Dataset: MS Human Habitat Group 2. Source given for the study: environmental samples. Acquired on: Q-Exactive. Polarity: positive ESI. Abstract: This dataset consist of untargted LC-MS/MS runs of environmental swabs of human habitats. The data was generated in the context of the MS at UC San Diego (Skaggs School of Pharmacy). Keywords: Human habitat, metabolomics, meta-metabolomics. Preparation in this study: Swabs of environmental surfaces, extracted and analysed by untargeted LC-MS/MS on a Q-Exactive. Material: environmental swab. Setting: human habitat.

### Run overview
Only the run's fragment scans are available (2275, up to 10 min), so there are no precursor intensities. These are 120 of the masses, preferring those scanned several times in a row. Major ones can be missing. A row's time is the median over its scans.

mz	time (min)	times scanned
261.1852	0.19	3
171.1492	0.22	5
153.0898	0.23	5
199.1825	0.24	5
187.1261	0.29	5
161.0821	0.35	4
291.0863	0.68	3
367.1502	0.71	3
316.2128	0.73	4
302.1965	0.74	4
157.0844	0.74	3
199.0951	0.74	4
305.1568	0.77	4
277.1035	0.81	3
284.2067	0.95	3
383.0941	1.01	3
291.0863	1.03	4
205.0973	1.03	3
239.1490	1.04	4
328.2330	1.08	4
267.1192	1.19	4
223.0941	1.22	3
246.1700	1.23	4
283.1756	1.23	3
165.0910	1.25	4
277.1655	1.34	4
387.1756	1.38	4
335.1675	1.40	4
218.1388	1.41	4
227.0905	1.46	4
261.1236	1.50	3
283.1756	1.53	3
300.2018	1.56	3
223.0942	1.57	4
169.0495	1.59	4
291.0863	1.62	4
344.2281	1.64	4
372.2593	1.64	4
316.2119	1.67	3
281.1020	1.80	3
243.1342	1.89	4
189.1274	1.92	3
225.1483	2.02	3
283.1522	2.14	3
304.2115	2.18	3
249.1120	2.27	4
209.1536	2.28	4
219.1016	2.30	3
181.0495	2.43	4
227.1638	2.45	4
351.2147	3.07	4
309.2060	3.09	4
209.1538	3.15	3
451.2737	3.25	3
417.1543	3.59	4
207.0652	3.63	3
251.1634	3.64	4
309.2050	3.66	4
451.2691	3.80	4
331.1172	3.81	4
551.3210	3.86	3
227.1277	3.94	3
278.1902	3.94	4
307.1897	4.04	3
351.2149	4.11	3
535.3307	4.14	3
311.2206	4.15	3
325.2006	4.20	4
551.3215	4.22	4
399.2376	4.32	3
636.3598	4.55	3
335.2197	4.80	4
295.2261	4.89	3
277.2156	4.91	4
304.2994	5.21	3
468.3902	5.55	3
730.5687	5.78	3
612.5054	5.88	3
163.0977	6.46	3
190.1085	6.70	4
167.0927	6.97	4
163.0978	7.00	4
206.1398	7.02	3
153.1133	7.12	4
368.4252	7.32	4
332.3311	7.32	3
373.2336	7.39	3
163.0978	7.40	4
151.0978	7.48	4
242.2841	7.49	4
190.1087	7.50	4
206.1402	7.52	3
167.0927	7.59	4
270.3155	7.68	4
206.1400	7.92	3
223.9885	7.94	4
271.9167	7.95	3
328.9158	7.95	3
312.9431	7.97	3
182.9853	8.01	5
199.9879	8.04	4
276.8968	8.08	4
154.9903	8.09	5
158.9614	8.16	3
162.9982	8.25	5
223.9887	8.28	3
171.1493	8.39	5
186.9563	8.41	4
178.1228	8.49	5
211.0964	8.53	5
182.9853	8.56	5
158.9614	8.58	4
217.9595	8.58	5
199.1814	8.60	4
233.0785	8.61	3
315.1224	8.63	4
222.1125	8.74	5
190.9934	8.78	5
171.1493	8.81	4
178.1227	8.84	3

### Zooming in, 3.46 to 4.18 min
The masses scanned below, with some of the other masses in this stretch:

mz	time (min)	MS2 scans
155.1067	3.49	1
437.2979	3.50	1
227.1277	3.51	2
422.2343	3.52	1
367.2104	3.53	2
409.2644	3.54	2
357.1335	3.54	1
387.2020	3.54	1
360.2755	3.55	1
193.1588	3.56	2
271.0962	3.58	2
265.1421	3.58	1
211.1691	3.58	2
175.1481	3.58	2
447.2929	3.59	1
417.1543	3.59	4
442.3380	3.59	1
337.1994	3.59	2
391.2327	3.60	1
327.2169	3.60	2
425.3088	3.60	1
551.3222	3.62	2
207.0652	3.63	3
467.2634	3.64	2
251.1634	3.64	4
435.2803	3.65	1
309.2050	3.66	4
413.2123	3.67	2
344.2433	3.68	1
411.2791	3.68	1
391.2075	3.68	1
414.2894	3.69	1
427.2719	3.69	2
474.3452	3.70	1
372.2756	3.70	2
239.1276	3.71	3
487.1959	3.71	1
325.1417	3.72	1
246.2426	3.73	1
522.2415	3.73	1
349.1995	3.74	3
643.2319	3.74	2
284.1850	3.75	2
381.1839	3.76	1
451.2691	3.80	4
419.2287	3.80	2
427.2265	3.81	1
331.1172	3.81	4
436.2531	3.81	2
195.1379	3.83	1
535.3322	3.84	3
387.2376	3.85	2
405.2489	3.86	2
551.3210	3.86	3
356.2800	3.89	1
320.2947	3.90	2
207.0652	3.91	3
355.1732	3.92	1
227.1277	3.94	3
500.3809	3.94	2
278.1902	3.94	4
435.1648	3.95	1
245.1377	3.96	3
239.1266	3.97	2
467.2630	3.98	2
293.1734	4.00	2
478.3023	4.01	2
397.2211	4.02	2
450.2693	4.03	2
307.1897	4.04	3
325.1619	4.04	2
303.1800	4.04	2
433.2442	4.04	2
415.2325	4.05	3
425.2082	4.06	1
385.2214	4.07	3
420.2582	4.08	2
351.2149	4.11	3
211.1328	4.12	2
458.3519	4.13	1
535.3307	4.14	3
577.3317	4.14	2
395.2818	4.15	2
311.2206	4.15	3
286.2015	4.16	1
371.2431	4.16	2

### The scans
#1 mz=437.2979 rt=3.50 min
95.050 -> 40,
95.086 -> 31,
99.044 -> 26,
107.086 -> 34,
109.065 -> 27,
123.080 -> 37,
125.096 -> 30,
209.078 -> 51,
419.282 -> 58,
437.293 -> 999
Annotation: By mass alone: 109.065 C7H9O+, 107.086 C8H11+, 99.044 C5H7O2+, 95.086 C7H11+, 95.050 C6H7O+. No formula scored well. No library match.

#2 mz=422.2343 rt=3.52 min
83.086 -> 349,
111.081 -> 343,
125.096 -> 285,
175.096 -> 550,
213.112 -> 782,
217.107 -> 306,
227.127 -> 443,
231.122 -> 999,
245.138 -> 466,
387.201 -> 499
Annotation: By mass alone: 111.081 C7H11O+, 83.086 C6H11+. No formula scored well. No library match.

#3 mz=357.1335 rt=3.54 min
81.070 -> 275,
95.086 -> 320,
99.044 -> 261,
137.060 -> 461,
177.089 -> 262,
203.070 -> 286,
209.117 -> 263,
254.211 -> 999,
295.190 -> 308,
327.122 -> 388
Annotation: The ion is C20H21O6+. This scan alone may not settle the call. (p = 0.91).
Peaks: 81.070 C6H9+ | 95.086 C7H11+ | 99.044 C5H7O2+ | 137.060 C8H9O2+ | 203.070 C12H11O3+ | 209.117 C12H17O3+ | 327.122 C19H19O5+

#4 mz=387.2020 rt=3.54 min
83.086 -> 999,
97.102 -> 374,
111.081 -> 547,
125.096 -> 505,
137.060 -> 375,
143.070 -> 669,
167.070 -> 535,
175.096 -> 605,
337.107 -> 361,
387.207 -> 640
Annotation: Tentative formulas, best first: C19H31O8+ 0.71. If C19H31O8+: peaks explained: 175.096 C8H15O4+, 167.070 C9H11O3+, 143.070 C7H11O3+, 137.060 C8H9O2+, 111.081 C7H11O+, 97.102 C7H13+, 83.086 C6H11+. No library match.

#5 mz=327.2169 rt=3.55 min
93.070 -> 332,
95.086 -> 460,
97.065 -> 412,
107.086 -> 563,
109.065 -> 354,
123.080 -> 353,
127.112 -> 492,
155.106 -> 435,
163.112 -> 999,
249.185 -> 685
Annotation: Likely formula C18H30O5 ([M+H]+, ion C18H31O5+). (p = 0.84).
Peaks: 93.070 C7H9+ | 95.086 C7H11+ | 97.065 C6H9O+ | 107.086 C8H11+ | 109.065 C7H9O+ | 127.112 C8H15O+ | 155.106 C9H15O2+ | 163.112 C11H15O+ | 249.185 C16H25O2+

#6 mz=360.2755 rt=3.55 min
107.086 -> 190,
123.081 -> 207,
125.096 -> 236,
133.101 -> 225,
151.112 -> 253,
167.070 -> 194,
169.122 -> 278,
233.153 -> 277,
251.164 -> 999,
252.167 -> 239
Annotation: By mass alone: 133.101 C10H13+, 107.086 C8H11+. Tentative formulas, best first: C19H38NO5+ 0.35. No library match. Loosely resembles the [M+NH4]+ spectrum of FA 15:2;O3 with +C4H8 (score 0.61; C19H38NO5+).

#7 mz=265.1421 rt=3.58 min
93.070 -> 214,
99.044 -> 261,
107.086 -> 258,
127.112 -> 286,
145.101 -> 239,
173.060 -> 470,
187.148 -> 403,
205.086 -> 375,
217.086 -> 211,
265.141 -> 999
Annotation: By mass alone: 145.101 C11H13+, 127.112 C8H15O+, 107.086 C8H11+, 99.044 C5H7O2+, 93.070 C7H9+. No formula scored well. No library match.

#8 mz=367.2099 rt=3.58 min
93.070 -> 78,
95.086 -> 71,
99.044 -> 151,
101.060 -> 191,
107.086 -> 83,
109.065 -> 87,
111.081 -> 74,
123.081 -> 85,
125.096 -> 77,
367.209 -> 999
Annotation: Tentative formulas, best first: C20H31O6+ 0.76. If C20H31O6+: fragments: 111.081 C7H11O+, 109.065 C7H9O+, 107.086 C8H11+, 101.060 C5H9O2+, 99.044 C5H7O2+, 95.086 C7H11+, 93.070 C7H9+. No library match. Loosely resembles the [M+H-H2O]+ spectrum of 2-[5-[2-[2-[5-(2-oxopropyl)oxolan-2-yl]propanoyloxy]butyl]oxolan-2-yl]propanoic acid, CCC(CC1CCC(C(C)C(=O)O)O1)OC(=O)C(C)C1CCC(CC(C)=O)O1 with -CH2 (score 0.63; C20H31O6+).

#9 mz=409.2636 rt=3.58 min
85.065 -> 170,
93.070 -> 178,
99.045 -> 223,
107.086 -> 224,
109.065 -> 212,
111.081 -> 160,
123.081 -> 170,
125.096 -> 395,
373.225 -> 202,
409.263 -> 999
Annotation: By mass alone: 111.081 C7H11O+, 109.065 C7H9O+, 107.086 C8H11+, 99.045 C5H7O2+, 93.070 C7H9+, 85.065 C5H9O+. No formula scored well. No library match.

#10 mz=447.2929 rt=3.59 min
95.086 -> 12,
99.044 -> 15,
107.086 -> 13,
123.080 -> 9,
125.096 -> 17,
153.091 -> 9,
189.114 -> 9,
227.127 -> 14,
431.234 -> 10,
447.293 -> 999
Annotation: [M+Na]+ of C21H44O8; a weak lead is PPG (7), CC(O)COC(C)COC(C)COC(C)COC(C)COC(C)COC(C)CO or something close to it. (p = 0.66). Likely class: Organooxygen compounds. This ion alone may not settle the call.
Peaks: 95.086 C7H11+ | 99.044 C5H7O2+ | 107.086 C8H11+ | 153.091 C9H13O2+ | 227.127 C12H19O4+ | 447.293 C21H44NaO8+ precursor

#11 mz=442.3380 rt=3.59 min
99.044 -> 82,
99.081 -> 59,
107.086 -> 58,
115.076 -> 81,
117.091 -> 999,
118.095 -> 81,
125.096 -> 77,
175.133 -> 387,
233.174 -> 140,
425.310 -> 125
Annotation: Comes out with scan 10, and together they fit one molecule, C21H44O8, as [M+Na]+ there and [M+NH4]+ here. [M+NH4]+ of C21H44O8; probably PPG (7), CC(O)COC(C)COC(C)COC(C)COC(C)COC(C)COC(C)CO or a near isomer. (p = 0.81). Likely class: Organooxygen compounds.
Chance of each structure for C21H44O8 [M+NH4]+: 44% PPG (7), CC(O)COC(C)COC(C)COC(C)COC(C)COC(C)COC(C)CO | 10% OCCCOCCCOCCCOCCCOCCCOCCCOCCCO | 7% CC(O)COCC(C)OCC(C)OCC(C)OCC(C)OCC(C)OCC(C)O | 39% none of these
Peaks: 99.044 C5H7O2+ | 99.081 C6H11O+ | 107.086 C8H11+ | 115.076 C6H11O2+ | 117.091 C6H13O2+ | 175.133 C9H19O3+ | 233.174 C12H25O4+ | 425.310 C21H45O8+

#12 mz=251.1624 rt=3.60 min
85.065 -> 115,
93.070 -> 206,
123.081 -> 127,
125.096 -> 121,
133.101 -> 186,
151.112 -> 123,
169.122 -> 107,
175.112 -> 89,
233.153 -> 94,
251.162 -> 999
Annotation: Precursor loses H2O to 233.153. By mass alone: 133.101 C10H13+, 85.065 C5H9O+. No formula scored well. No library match.

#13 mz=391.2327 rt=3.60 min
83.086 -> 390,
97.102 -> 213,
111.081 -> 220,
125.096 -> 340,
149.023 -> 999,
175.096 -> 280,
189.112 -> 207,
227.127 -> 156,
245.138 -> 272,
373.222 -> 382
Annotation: Best ion formula, uncertain: C19H35O8+.
Peaks: 83.086 C6H11+ | 97.102 C7H13+ | 111.081 C7H11O+ | 149.023 C8H5O3+ | 175.096 C8H15O4+ | 189.112 C9H17O4+ | 227.127 C12H19O4+ | 245.138 C12H21O5+ | 373.222 C19H33O7+

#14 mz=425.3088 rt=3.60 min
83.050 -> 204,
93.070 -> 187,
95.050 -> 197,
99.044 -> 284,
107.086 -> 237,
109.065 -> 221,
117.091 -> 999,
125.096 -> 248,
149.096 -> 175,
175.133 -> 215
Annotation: Best ion formula, uncertain: C21H45O8+. This ion alone may not settle the call. (p = 0.62).
Peaks: 83.050 C5H7O+ | 93.070 C7H9+ | 95.050 C6H7O+ | 99.044 C5H7O2+ | 107.086 C8H11+ | 109.065 C7H9O+ | 117.091 C6H13O2+ | 149.096 C10H13O+ | 175.133 C9H19O3+

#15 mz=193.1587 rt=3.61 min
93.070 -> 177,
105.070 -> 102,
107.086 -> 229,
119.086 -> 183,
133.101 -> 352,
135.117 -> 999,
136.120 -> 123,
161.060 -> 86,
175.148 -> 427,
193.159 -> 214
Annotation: Likely formula C13H20O ([M+H]+, ion C13H21O+). (p = 0.80).
Chance of each structure for C13H20O [M+H]+: 10% Ionone, CC(=O)C=CC1C(C)=CCCC1(C)C | 5% 1-(3-methyl-6-prop-1-en-2-ylcyclohex-2-en-1-yl)propan-2-one, C=C(C)C1CCC(C)=CC1CC(C)=O | 4% pseudoionone, CC(=O)C=CC=C(C)CCC=C(C)C | 81% none of these
Peaks: 93.070 C7H9+ | 105.070 C8H9+ | 107.086 C8H11+ | 119.086 C9H11+ | 133.101 C10H13+ | 135.117 C10H15+ | 175.148 C13H19+ | 193.159 C13H21O+ precursor

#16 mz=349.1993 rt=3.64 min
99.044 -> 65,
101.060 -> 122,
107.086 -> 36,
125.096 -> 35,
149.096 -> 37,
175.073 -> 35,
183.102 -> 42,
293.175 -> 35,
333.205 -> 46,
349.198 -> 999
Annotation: By mass alone: 149.096 C10H13O+, 107.086 C8H11+, 101.060 C5H9O2+, 99.044 C5H7O2+. Tentative formulas, best first: C20H29O5+ 0.21. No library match.

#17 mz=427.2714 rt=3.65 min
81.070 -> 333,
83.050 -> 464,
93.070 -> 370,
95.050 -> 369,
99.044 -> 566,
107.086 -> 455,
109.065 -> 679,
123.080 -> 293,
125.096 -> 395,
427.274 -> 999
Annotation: By mass alone: 109.065 C7H9O+, 107.086 C8H11+, 99.044 C5H7O2+, 95.050 C6H7O+, 93.070 C7H9+, 83.050 C5H7O+, 81.070 C6H9+. No formula scored well. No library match. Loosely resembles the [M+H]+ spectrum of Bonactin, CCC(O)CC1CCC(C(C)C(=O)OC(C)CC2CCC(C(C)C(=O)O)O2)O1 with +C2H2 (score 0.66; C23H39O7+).

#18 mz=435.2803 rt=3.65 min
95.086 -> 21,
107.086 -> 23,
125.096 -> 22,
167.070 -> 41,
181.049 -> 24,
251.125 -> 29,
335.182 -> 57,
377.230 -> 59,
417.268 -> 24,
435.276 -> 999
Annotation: By mass alone: 107.086 C8H11+, 95.086 C7H11+. Tentative formulas, best first: C19H39N4O7+ 0.19. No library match.

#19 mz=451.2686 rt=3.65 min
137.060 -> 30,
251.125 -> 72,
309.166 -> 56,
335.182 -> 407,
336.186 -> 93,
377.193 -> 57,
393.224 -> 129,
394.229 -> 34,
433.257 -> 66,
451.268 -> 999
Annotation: Precursor loses H2O to 433.257. Tentative formulas, best first: C23H40NaO7+ 0.20. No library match.

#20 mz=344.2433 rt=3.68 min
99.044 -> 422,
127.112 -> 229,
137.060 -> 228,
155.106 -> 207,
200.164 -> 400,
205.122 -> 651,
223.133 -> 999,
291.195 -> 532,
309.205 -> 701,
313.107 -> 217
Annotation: Comes out with scan 5, and together they fit one molecule, C18H30O5, as [M+H]+ there and [M+NH4]+ here. So this ion is probably C18H34NO5+.
Peaks: 99.044 C5H7O2+ | 127.112 C8H15O+ | 137.060 C8H9O2+ | 155.106 C9H15O2+ | 200.164 C11H22NO2+ | 291.195 C18H27O3+ | 309.205 C18H29O4+

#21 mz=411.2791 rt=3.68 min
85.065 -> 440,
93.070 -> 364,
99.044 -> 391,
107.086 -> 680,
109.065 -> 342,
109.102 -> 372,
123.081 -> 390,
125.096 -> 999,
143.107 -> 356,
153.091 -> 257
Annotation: By mass alone: 109.102 C8H13+, 109.065 C7H9O+, 107.086 C8H11+, 99.044 C5H7O2+, 93.070 C7H9+, 85.065 C5H9O+. No formula scored well. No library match.

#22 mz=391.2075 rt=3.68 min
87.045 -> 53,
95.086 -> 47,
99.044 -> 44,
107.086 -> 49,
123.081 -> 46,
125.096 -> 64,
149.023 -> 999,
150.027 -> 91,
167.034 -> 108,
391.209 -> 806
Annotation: Best ion formula, uncertain: C20H32NaO6+. This scan alone may not settle the call. (p = 0.66).
Peaks: 87.045 C4H7O2+ | 95.086 C7H11+ | 99.044 C5H7O2+ | 107.086 C8H11+ | 149.023 C8H5O3+ | 167.034 C8H7O4+ | 391.209 C20H32NaO6+ precursor

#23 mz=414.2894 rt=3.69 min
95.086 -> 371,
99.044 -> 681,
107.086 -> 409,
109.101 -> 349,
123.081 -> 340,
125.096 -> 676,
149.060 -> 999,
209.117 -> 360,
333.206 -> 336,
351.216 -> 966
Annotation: By mass alone: 109.101 C8H13+, 107.086 C8H11+, 99.044 C5H7O2+, 95.086 C7H11+. No formula scored well. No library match.

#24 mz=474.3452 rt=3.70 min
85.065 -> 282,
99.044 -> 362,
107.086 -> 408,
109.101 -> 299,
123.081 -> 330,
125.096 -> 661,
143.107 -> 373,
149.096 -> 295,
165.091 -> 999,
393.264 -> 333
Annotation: By mass alone: 143.107 C8H15O2+, 109.101 C8H13+, 107.086 C8H11+, 99.044 C5H7O2+, 85.065 C5H9O+. No formula scored well. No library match.

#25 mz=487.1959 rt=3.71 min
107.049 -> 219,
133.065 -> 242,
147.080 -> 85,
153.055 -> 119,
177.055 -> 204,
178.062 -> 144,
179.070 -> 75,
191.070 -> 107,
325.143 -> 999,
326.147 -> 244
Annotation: Precursor loses C6H10O5 to 325.143. By mass alone: 107.049 C7H7O+. No formula scored well. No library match.

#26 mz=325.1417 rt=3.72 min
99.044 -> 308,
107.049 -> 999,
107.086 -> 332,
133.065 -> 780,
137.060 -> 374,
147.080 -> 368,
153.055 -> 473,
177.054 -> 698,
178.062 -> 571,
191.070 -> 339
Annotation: By mass alone: 107.086 C8H11+, 107.049 C7H7O+, 99.044 C5H7O2+. Tentative formulas, best first: C13H26O7P+ 0.38; C20H21O4+ 0.28. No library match.

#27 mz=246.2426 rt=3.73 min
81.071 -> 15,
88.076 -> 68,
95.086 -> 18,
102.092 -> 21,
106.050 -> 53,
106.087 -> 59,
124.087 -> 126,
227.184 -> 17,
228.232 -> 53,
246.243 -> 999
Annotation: The ion is C14H32NO2+. (p = 0.97).
Peaks: 81.071 C6H9+ | 95.086 C7H11+ | 228.232 C14H30NO+ | 246.243 C14H32NO2+ precursor

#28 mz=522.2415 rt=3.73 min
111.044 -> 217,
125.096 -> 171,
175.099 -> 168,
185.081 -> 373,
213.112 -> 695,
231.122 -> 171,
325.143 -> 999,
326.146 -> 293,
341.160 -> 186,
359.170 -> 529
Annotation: By mass alone: 111.044 C6H7O2+. No formula scored well. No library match.

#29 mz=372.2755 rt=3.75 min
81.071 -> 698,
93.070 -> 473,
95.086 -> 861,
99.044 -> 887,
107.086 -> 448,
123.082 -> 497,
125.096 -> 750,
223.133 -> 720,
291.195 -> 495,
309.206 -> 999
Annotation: Tentative formulas, best first: C20H38NO5+ 0.51. If C20H38NO5+: peaks explained: 309.206 C18H29O4+, 291.195 C18H27O3+, 107.086 C8H11+, 99.044 C5H7O2+, 95.086 C7H11+, 93.070 C7H9+, 81.071 C6H9+. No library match.

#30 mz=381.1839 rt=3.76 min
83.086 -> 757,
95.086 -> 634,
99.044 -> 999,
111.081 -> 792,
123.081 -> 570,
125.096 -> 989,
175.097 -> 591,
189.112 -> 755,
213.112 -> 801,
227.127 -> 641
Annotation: By mass alone: 111.081 C7H11O+, 99.044 C5H7O2+, 95.086 C7H11+, 83.086 C6H11+. Tentative formulas, best first: C19H29N2O4S+ 0.25. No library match.

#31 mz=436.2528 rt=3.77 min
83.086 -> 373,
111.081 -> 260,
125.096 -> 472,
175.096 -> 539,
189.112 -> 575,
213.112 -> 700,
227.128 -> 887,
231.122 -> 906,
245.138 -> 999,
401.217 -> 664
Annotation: Best ion formula, uncertain: C20H38NO9+.
Peaks: 83.086 C6H11+ | 111.081 C7H11O+ | 175.096 C8H15O4+ | 189.112 C9H17O4+ | 213.112 C11H17O4+ | 227.128 C12H19O4+ | 231.122 C11H19O5+ | 245.138 C12H21O5+ | 401.217 C20H33O8+

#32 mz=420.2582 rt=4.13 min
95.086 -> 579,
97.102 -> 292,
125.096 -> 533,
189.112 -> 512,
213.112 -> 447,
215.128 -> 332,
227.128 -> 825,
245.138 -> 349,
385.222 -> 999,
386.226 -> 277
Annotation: Best ion formula, uncertain: C20H38NO8+.
Peaks: 95.086 C7H11+ | 97.102 C7H13+ | 189.112 C9H17O4+ | 213.112 C11H17O4+ | 215.128 C11H19O4+ | 227.128 C12H19O4+ | 245.138 C12H21O5+ | 385.222 C20H33O7+

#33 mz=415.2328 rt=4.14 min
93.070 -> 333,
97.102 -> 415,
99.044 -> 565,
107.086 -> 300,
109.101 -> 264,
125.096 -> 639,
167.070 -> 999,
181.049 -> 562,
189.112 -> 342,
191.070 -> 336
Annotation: Best ion formula, uncertain: C21H35O8+. May be an in-source fragment. (p = 0.81).
Peaks: 93.070 C7H9+ | 97.102 C7H13+ | 99.044 C5H7O2+ | 107.086 C8H11+ | 109.101 C8H13+ | 167.070 C9H11O3+ | 181.049 C9H9O4+ | 189.112 C9H17O4+ | 191.070 C11H11O3+

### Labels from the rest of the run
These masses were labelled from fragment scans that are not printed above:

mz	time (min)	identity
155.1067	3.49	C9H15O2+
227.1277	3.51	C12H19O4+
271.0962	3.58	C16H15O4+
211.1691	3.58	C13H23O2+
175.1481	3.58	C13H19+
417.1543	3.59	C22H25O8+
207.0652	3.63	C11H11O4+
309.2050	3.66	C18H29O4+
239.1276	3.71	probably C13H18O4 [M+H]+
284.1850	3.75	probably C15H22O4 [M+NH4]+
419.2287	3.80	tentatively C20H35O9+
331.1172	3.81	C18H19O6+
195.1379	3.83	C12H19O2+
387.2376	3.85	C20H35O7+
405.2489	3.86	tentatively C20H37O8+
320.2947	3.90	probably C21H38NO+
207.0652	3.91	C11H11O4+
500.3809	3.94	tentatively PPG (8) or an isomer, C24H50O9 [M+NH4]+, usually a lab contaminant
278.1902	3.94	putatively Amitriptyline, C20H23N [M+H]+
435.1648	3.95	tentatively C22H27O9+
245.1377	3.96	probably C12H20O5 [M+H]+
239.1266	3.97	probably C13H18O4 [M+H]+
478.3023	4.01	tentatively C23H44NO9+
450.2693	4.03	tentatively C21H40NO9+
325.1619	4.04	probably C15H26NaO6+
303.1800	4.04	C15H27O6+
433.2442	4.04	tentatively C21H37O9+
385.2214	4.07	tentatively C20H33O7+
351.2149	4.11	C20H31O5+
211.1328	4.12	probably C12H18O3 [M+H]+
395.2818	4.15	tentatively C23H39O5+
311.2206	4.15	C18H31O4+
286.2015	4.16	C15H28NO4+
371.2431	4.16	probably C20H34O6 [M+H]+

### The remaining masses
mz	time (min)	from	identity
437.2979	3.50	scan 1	unknown
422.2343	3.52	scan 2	unknown
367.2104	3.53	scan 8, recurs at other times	unknown (perhaps background, or a peak's tail)
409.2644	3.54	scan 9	unknown
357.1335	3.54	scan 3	probably C20H21O6+
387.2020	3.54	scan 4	unknown
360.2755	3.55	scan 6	unknown
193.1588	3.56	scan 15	probably C13H20O [M+H]+
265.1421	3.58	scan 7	unknown
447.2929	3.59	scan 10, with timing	probably [M+Na]+ of the molecule that gives 442.3380 (likely PPG (7) or an isomer), usually a lab contaminant
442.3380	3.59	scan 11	likely PPG (7) or an isomer, C21H44O8 [M+NH4]+, usually a lab contaminant
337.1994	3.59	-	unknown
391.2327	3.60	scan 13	tentatively C19H35O8+
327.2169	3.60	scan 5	probably C18H30O5 [M+H]+
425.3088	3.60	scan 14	tentatively C21H45O8+
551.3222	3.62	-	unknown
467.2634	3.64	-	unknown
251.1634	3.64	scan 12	unknown
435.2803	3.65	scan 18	unknown
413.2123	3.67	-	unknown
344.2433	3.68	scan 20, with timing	probably [M+NH4]+ of the molecule that gives 327.2169 (C18H30O5)
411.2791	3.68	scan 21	unknown
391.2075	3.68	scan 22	tentatively C20H32NaO6+
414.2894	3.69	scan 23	unknown
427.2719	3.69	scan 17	unknown
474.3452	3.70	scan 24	unknown
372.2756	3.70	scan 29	unknown
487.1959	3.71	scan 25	unknown
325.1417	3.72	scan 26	unknown
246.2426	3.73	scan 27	C14H32NO2+
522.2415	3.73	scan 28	unknown
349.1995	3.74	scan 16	unknown
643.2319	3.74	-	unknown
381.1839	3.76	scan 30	unknown
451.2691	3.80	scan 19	unknown
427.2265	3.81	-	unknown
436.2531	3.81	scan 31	tentatively C20H38NO9+
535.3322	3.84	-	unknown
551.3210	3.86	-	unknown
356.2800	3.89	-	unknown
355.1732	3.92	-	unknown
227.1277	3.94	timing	probably [M+H-H2O]+ of the molecule that gives 245.1377 (C12H20O5)
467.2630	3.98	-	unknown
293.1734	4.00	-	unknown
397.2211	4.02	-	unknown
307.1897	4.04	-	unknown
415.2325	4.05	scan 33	tentatively C21H35O8+
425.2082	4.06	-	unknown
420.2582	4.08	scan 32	tentatively C20H38NO8+
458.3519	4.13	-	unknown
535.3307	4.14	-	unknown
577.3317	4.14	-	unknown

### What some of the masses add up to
- At 3.59 min, 2 masses probably come from one molecule, likely PPG (7) or an isomer (C21H44O8), usually a lab contaminant: 442.3380 [M+NH4]+ and 447.2929 [M+Na]+.
- At 3.60 min, 2 masses probably come from one molecule, C18H30O5: 327.2169 [M+H]+ and 344.2433 [M+NH4]+.
- At 3.96 min, 2 masses probably come from one molecule, C12H20O5: 245.1377 [M+H]+ and 227.1277 [M+H-H2O]+.